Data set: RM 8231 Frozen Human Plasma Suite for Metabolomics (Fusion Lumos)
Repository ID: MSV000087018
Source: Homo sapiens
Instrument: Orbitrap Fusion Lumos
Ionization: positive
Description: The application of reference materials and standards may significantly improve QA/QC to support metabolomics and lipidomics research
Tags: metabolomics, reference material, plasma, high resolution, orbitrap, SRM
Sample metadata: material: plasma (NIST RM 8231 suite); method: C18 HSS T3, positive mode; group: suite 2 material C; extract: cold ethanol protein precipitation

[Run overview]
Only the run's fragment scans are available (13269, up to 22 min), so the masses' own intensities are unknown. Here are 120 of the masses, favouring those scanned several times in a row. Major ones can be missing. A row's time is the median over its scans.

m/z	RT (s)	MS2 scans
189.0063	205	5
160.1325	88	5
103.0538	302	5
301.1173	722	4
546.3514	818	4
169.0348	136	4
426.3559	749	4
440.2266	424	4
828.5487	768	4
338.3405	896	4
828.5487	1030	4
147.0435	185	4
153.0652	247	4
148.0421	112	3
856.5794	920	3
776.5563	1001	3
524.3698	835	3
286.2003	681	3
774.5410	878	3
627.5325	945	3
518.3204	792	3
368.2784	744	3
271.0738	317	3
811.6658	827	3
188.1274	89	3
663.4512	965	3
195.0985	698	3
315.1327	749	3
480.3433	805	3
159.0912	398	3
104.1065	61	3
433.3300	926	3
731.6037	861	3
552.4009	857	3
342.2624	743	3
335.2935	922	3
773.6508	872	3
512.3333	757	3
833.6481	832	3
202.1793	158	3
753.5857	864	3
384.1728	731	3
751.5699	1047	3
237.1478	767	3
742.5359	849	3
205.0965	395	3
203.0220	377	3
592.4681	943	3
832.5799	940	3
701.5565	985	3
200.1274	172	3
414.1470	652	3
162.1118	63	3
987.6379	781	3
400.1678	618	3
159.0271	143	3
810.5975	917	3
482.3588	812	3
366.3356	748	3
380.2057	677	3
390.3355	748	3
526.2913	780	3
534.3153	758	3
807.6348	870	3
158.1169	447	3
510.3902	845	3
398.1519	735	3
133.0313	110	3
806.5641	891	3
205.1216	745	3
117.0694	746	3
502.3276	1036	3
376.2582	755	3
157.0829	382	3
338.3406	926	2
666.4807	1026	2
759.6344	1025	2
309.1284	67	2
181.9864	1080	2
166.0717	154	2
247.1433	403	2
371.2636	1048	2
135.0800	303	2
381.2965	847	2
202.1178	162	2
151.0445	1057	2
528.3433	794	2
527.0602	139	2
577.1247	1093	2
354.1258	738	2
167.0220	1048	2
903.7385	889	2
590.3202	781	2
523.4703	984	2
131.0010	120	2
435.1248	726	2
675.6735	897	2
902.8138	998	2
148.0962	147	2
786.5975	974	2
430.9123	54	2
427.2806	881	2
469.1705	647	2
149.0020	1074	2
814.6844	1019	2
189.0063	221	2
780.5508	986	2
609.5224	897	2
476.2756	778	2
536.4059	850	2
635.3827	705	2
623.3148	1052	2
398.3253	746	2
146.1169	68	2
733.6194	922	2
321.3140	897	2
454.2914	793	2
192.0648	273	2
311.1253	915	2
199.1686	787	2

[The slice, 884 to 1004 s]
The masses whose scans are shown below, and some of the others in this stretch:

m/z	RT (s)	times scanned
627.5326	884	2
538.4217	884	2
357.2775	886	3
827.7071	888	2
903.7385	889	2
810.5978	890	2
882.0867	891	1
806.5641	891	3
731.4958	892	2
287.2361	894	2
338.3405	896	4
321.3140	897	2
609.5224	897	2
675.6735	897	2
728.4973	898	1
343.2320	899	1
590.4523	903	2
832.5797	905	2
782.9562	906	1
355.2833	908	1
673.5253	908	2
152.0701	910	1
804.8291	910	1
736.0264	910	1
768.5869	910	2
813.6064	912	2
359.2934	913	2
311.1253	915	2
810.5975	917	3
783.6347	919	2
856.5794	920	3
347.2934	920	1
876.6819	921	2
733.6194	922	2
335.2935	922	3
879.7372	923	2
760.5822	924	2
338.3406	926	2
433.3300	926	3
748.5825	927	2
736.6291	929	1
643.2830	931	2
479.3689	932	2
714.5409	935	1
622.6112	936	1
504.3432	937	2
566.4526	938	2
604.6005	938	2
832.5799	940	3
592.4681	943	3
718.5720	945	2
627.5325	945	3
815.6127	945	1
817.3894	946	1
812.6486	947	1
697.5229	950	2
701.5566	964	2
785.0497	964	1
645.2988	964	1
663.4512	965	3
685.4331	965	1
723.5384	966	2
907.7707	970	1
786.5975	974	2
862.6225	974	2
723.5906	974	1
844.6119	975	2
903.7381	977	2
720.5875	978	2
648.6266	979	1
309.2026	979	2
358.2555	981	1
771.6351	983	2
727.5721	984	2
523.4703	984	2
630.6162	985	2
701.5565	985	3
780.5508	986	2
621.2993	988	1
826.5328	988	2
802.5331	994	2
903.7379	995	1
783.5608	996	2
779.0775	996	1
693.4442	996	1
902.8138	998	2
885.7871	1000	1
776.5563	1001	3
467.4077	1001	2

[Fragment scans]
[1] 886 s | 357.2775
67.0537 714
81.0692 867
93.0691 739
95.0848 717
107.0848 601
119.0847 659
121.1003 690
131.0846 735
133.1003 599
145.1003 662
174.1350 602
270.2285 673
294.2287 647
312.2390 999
Ion formula probably C24H37O2+.
Peak formulas, by exact mass: m/z 67.0537 C5H7+; m/z 81.0692 C6H9+; m/z 93.0691 C7H9+; m/z 95.0848 C7H11+; m/z 107.0848 C8H11+; m/z 119.0847 C9H11+; m/z 121.1003 C9H13+; m/z 131.0846 C10H11+; m/z 133.1003 C10H13+; m/z 145.1003 C11H13+

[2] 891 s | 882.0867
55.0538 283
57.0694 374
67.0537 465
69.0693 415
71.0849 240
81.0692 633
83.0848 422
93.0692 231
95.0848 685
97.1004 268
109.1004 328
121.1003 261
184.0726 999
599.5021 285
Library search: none. No confident formula. Fragments with one fitting formula: 121.1003 C9H13+, 109.1004 C8H13+, 97.1004 C7H13+, 95.0848 C7H11+, 93.0692 C7H9+, 83.0848 C6H11+, 81.0692 C6H9+, 71.0849 C5H11+, 69.0693 C5H9+, 67.0537 C5H7+, 57.0694 C4H9+, 55.0538 C4H7+.

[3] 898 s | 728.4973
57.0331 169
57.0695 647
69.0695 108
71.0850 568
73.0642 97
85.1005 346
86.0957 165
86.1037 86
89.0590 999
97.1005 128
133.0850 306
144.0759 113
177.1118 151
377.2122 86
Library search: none. No confident formula. Fragments with one fitting formula: 144.0759 C5H10N3O2+, 133.0850 C6H13O3+, 97.1005 C7H13+, 89.0590 C4H9O2+, 86.0957 C5H12N+, 85.1005 C6H13+, 73.0642 C4H9O+, 71.0850 C5H11+, 69.0695 C5H9+, 57.0695 C4H9+, 57.0331 C3H5O+.

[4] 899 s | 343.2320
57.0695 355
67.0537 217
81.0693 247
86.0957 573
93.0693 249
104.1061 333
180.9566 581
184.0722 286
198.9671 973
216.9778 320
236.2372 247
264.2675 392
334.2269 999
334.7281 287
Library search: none. No confident formula. Fragments with one fitting formula: 104.1061 C5H14NO+, 93.0693 C7H9+, 86.0957 C5H12N+, 81.0693 C6H9+, 67.0537 C5H7+, 57.0695 C4H9+.

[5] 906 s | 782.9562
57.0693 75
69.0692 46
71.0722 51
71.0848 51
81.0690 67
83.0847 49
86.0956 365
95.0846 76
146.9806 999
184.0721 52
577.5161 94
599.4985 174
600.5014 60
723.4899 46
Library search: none. No confident formula. Fragments with one fitting formula: 95.0846 C7H11+, 86.0956 C5H12N+, 81.0690 C6H9+, 71.0848 C5H11+, 57.0693 C4H9+.

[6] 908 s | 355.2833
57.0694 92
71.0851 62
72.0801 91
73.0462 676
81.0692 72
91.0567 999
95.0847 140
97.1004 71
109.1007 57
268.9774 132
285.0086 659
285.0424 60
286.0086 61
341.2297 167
Reads as siloxane background ion.

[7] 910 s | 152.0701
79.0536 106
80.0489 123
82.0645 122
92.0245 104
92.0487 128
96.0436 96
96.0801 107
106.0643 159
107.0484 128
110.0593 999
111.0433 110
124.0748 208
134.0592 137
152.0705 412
Composition C8H10NO2+; not identified further. This scan alone may not settle the call.
Peak formulas, by exact mass: m/z 79.0536 C6H7+ (loss of C2H3NO2); m/z 80.0489 C5H6N+ (loss of C3H4O2); m/z 82.0645 C5H8N+ (loss of C3H2O2); m/z 92.0245 C6H4O+•; m/z 92.0487 C6H6N+ (loss of C2H4O2); m/z 96.0436 C5H6NO+ (loss of C3H4O); m/z 96.0801 C6H10N+ (loss of C2O2); m/z 106.0643 C7H8N+ (loss of CH2O2); m/z 107.0484 C7H7O+ (loss of CH3NO); m/z 110.0593 C6H8NO+ (loss of C2H2O); m/z 111.0433 C6H7O2+ (loss of C2H3N); m/z 124.0748 C7H10NO+ (loss of CO); m/z 134.0592 C8H8NO+ (loss of H2O); m/z 152.0705 precursor

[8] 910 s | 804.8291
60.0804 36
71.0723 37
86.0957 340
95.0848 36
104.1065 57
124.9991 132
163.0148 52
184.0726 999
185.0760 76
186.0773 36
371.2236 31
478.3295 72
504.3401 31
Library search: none. No confident formula. Fragments with one fitting formula: 104.1065 C5H14NO+, 86.0957 C5H12N+.

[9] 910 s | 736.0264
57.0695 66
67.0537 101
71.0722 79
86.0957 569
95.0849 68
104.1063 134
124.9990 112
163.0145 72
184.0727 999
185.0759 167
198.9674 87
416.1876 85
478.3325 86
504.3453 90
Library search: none. No confident formula. Fragments with one fitting formula: 104.1063 C5H14NO+, 95.0849 C7H11+, 86.0957 C5H12N+, 67.0537 C5H7+, 57.0695 C4H9+.

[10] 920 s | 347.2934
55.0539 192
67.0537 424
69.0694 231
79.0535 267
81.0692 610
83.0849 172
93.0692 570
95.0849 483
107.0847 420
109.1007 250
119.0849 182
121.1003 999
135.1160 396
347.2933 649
Tentatively the lipid FA 23:4 (C23H38O2, [M+H]+).
Peak formulas, by exact mass: m/z 55.0539 C4H7+; m/z 67.0537 C5H7+; m/z 69.0694 C5H9+; m/z 79.0535 C6H7+; m/z 81.0692 C6H9+; m/z 83.0849 C6H11+; m/z 93.0692 C7H9+; m/z 95.0849 C7H11+; m/z 107.0847 C8H11+; m/z 109.1007 C8H13+; m/z 119.0849 C9H11+; m/z 121.1003 C9H13+; m/z 135.1160 C10H15+; m/z 347.2933 precursor

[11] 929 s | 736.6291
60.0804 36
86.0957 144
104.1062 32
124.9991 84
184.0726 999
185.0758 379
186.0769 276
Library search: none. Tentative formulas, best first: C40H87N3O6P+, score 0.22. Fragments with one fitting formula: 86.0957 C5H12N+.

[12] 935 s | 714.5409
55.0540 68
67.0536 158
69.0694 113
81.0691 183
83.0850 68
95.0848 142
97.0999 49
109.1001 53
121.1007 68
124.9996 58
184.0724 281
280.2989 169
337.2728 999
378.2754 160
Composition C40H77NO7P+; not identified further.

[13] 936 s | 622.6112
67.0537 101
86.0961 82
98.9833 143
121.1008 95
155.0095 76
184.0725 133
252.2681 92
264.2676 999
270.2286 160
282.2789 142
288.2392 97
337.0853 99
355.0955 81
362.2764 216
C40H80NO3+; most likely C40H79NO3 as [M+H]+. No structure assigned. Likely class: Sphingolipids.
Peak formulas, by exact mass: m/z 67.0537 C5H7+; m/z 86.0961 C5H12N+; m/z 121.1008 C9H13+; m/z 264.2676 C18H34N+

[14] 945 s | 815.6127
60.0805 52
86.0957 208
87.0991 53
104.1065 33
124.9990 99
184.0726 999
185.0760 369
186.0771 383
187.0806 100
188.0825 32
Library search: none. No confident formula. Fragments with one fitting formula: 86.0957 C5H12N+, 60.0805 C3H10N+.

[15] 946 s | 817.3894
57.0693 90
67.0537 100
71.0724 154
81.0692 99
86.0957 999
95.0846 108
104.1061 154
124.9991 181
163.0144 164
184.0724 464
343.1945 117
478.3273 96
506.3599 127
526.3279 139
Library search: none. No confident formula. Fragments with one fitting formula: 104.1061 C5H14NO+, 95.0846 C7H11+, 86.0957 C5H12N+, 81.0692 C6H9+, 67.0537 C5H7+, 57.0693 C4H9+.

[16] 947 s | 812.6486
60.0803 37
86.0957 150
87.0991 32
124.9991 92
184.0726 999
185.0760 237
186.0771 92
Ion formula probably C47H91NO7P+.
Peak formulas, by exact mass: m/z 86.0957 C5H12N+; m/z 124.9991 C2H6O4P+; m/z 184.0726 C5H15NO4P+

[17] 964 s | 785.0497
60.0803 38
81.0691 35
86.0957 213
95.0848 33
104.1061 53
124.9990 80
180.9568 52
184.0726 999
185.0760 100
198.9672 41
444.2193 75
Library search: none. No confident formula. Fragments with one fitting formula: 104.1061 C5H14NO+, 86.0957 C5H12N+.

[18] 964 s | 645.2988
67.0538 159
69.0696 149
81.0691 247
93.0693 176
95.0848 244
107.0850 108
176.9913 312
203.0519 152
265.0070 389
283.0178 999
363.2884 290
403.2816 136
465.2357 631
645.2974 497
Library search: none. No confident formula. Mass differences fit C6H12O6 to 465.2357. Fragments with one fitting formula: 107.0850 C8H11+, 95.0848 C7H11+, 93.0693 C7H9+, 81.0691 C6H9+, 69.0696 C5H9+, 67.0538 C5H7+.

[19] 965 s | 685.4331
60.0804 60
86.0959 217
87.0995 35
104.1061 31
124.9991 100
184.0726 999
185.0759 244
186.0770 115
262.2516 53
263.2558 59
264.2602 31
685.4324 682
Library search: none. No confident formula. Fragments with one fitting formula: 86.0959 C5H12N+, 60.0804 C3H10N+.

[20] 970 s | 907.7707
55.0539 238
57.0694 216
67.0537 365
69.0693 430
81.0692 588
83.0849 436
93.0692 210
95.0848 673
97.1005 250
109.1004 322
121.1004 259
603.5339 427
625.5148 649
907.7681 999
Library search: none. No confident formula. Fragments with one fitting formula: 121.1004 C9H13+, 109.1004 C8H13+, 97.1005 C7H13+, 95.0848 C7H11+, 93.0692 C7H9+, 83.0849 C6H11+, 81.0692 C6H9+, 69.0693 C5H9+, 67.0537 C5H7+, 57.0694 C4H9+, 55.0539 C4H7+.

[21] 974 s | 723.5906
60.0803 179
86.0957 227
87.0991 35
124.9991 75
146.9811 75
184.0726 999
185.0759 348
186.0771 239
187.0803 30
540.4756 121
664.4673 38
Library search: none. No confident formula. Fragments with one fitting formula: 86.0957 C5H12N+, 60.0803 C3H10N+.

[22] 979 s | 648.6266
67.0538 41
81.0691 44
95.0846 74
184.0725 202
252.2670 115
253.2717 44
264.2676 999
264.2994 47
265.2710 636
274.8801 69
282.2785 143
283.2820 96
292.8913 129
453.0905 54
Lipid: Cer 18:1;O2/24:1 (C42H81NO3, [M+H]+). Double-bond positions are not determined.
Peak formulas, by exact mass: m/z 67.0538 C5H7+; m/z 81.0691 C6H9+; m/z 95.0846 C7H11+; m/z 252.2670 C17H34N+; m/z 264.2676 C18H34N+

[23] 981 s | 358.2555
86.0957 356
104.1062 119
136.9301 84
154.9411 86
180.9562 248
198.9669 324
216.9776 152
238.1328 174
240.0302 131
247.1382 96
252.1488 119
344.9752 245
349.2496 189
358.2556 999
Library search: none. No confident formula. Fragments with one fitting formula: 104.1062 C5H14NO+, 86.0957 C5H12N+.

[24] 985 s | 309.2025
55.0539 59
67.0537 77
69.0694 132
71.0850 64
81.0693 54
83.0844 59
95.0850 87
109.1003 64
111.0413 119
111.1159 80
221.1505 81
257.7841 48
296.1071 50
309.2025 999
Likely 2,2,4-Trimethyl-1,3-pentadienol diisobutyrate, CC(C)C(=O)OCC(C)(C)C(OC(=O)C(C)C)C(C)C or a close isomer (C16H30O4, [M+Na]+). Likely class: Carboxylic acids and derivatives.
Ranked candidates for C16H30O4 [M+Na]+: 34% 2,2,4-Trimethyl-1,3-pentadienol diisobutyrate, CC(C)C(=O)OCC(C)(C)C(OC(=O)C(C)C)C(C)C; 4% (3-butanoyloxy-2,2,4-trimethylpentyl) butanoate, CCCC(=O)OCC(C)(C)C(OC(=O)CCC)C(C)C; 62% none of these
Peak formulas, by exact mass: m/z 55.0539 C4H7+; m/z 67.0537 C5H7+; m/z 69.0694 C5H9+; m/z 71.0850 C5H11+; m/z 81.0693 C6H9+; m/z 83.0844 C6H11+; m/z 95.0850 C7H11+; m/z 109.1003 C8H13+; m/z 111.0413 C4H8NaO2+; m/z 111.1159 C8H15+; m/z 221.1505 C12H22NaO2+ (loss of C4H8O2); m/z 309.2025 precursor

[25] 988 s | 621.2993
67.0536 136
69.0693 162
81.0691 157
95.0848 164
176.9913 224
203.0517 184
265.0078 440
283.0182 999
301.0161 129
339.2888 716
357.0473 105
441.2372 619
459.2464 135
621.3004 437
Composition C27H51NaO12P+; not identified further.

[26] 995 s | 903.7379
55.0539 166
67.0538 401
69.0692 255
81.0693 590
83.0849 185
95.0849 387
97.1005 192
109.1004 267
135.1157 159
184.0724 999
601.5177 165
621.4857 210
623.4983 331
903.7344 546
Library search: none. No confident formula. Fragments with one fitting formula: 135.1157 C10H15+, 109.1004 C8H13+, 97.1005 C7H13+, 95.0849 C7H11+, 83.0849 C6H11+, 81.0693 C6H9+, 69.0692 C5H9+, 67.0538 C5H7+, 55.0539 C4H7+.

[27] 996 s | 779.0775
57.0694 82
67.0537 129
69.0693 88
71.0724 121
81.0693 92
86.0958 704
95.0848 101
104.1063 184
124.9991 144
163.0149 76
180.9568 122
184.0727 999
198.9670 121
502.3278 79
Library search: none. No confident formula. Fragments with one fitting formula: 104.1063 C5H14NO+, 95.0848 C7H11+, 86.0958 C5H12N+, 81.0693 C6H9+, 69.0693 C5H9+, 67.0537 C5H7+, 57.0694 C4H9+.

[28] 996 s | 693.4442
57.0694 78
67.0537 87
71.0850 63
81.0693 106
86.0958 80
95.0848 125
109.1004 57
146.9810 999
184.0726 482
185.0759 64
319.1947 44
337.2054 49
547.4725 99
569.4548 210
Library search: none. No confident formula. Fragments with one fitting formula: 109.1004 C8H13+, 95.0848 C7H11+, 86.0958 C5H12N+, 81.0693 C6H9+, 71.0850 C5H11+, 67.0537 C5H7+, 57.0694 C4H9+.

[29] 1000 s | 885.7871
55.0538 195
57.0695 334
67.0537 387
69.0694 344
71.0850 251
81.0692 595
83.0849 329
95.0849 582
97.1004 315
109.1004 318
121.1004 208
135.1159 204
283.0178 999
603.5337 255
Composition C57H105O6+; not identified further. Likely class: Glycerolipids.
Peak formulas, by exact mass: m/z 55.0538 C4H7+; m/z 57.0695 C4H9+; m/z 67.0537 C5H7+; m/z 69.0694 C5H9+; m/z 71.0850 C5H11+; m/z 81.0692 C6H9+; m/z 83.0849 C6H11+; m/z 95.0849 C7H11+; m/z 97.1004 C7H13+; m/z 109.1004 C8H13+; m/z 121.1004 C9H13+; m/z 135.1159 C10H15+

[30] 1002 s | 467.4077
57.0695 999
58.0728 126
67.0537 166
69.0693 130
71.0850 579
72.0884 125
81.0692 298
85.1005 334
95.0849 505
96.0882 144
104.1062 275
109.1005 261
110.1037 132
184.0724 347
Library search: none. No confident formula. Fragments with one fitting formula: 109.1005 C8H13+, 104.1062 C5H14NO+, 95.0849 C7H11+, 85.1005 C6H13+, 81.0692 C6H9+, 71.0850 C5H11+, 69.0693 C5H9+, 67.0537 C5H7+, 57.0695 C4H9+.

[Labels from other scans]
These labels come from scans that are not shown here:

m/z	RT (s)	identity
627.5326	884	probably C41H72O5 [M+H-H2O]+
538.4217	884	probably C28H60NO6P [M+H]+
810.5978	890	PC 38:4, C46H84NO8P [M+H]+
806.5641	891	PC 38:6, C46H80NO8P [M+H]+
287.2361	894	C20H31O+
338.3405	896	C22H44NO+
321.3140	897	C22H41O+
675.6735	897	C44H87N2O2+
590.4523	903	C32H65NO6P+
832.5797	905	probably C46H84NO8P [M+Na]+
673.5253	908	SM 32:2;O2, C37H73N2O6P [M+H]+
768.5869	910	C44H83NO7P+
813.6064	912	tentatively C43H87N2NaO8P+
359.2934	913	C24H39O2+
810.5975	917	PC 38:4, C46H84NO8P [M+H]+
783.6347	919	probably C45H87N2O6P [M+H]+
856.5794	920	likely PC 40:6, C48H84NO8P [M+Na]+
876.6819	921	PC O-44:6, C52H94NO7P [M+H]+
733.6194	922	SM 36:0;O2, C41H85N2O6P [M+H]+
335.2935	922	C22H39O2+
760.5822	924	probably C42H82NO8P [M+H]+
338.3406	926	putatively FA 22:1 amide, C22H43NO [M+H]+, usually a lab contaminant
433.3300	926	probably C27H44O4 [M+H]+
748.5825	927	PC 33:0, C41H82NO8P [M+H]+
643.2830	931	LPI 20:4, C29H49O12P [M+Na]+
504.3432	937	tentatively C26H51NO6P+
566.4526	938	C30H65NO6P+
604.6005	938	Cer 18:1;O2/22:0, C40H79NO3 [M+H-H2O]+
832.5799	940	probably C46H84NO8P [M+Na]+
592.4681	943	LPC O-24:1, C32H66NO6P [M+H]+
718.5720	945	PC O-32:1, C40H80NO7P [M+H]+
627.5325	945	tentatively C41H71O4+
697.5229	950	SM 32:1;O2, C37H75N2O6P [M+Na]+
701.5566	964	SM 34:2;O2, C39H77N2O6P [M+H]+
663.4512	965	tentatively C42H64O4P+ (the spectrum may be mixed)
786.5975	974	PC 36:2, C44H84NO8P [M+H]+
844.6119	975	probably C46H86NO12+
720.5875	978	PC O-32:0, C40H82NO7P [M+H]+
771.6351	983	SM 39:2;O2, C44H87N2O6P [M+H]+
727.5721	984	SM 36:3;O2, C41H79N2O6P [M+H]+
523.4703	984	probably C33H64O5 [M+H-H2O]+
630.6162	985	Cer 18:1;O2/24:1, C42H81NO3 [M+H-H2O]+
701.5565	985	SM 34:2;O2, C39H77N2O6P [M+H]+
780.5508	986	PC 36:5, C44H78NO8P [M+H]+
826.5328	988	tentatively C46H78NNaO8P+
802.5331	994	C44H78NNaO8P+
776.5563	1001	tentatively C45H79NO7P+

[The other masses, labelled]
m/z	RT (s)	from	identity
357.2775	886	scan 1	tentatively C24H37O2+
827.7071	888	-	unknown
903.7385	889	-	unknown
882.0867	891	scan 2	unknown
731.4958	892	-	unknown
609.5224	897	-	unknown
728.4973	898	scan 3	unknown
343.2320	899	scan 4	unknown
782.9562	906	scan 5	unknown
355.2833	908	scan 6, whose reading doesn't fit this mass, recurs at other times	unknown (perhaps background, or a peak's tail)
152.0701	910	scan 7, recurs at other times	probably C8H10NO2+ (perhaps background, or a peak's tail)
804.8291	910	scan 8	unknown
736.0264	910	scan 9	unknown
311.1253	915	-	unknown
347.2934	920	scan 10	tentatively FA 23:4, C23H38O2 [M+H]+
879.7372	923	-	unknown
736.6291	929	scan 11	unknown
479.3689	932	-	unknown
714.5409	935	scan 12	probably C40H77NO7P+
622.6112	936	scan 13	probably C40H79NO3 [M+H]+
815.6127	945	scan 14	unknown
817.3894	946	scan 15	unknown
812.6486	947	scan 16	tentatively C47H91NO7P+
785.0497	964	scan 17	unknown
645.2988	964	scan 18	unknown
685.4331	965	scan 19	unknown
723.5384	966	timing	probably [M+Na]+ of the molecule that gives 701.5566 (SM 34:2;O2)
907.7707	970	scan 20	unknown
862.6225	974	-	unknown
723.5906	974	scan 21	unknown
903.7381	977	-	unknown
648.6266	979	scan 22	Cer 18:1;O2/24:1, C42H81NO3 [M+H]+
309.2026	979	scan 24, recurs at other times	likely 2,2,4-Trimethyl-1,3-pentadienol diisobutyrate or an isomer, C16H30O4 [M+Na]+, usually a lab contaminant (perhaps background, or a peak's tail)
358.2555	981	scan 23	unknown
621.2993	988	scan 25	probably C27H51NaO12P+
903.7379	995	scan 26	unknown
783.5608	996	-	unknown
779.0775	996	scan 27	unknown
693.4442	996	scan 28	unknown
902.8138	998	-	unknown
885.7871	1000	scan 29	C57H105O6+
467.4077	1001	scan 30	unknown

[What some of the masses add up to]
- At 964 s, 2 masses probably come from one molecule, SM 34:2;O2 (C39H77N2O6P): 701.5566 [M+H]+ and 723.5384 [M+Na]+.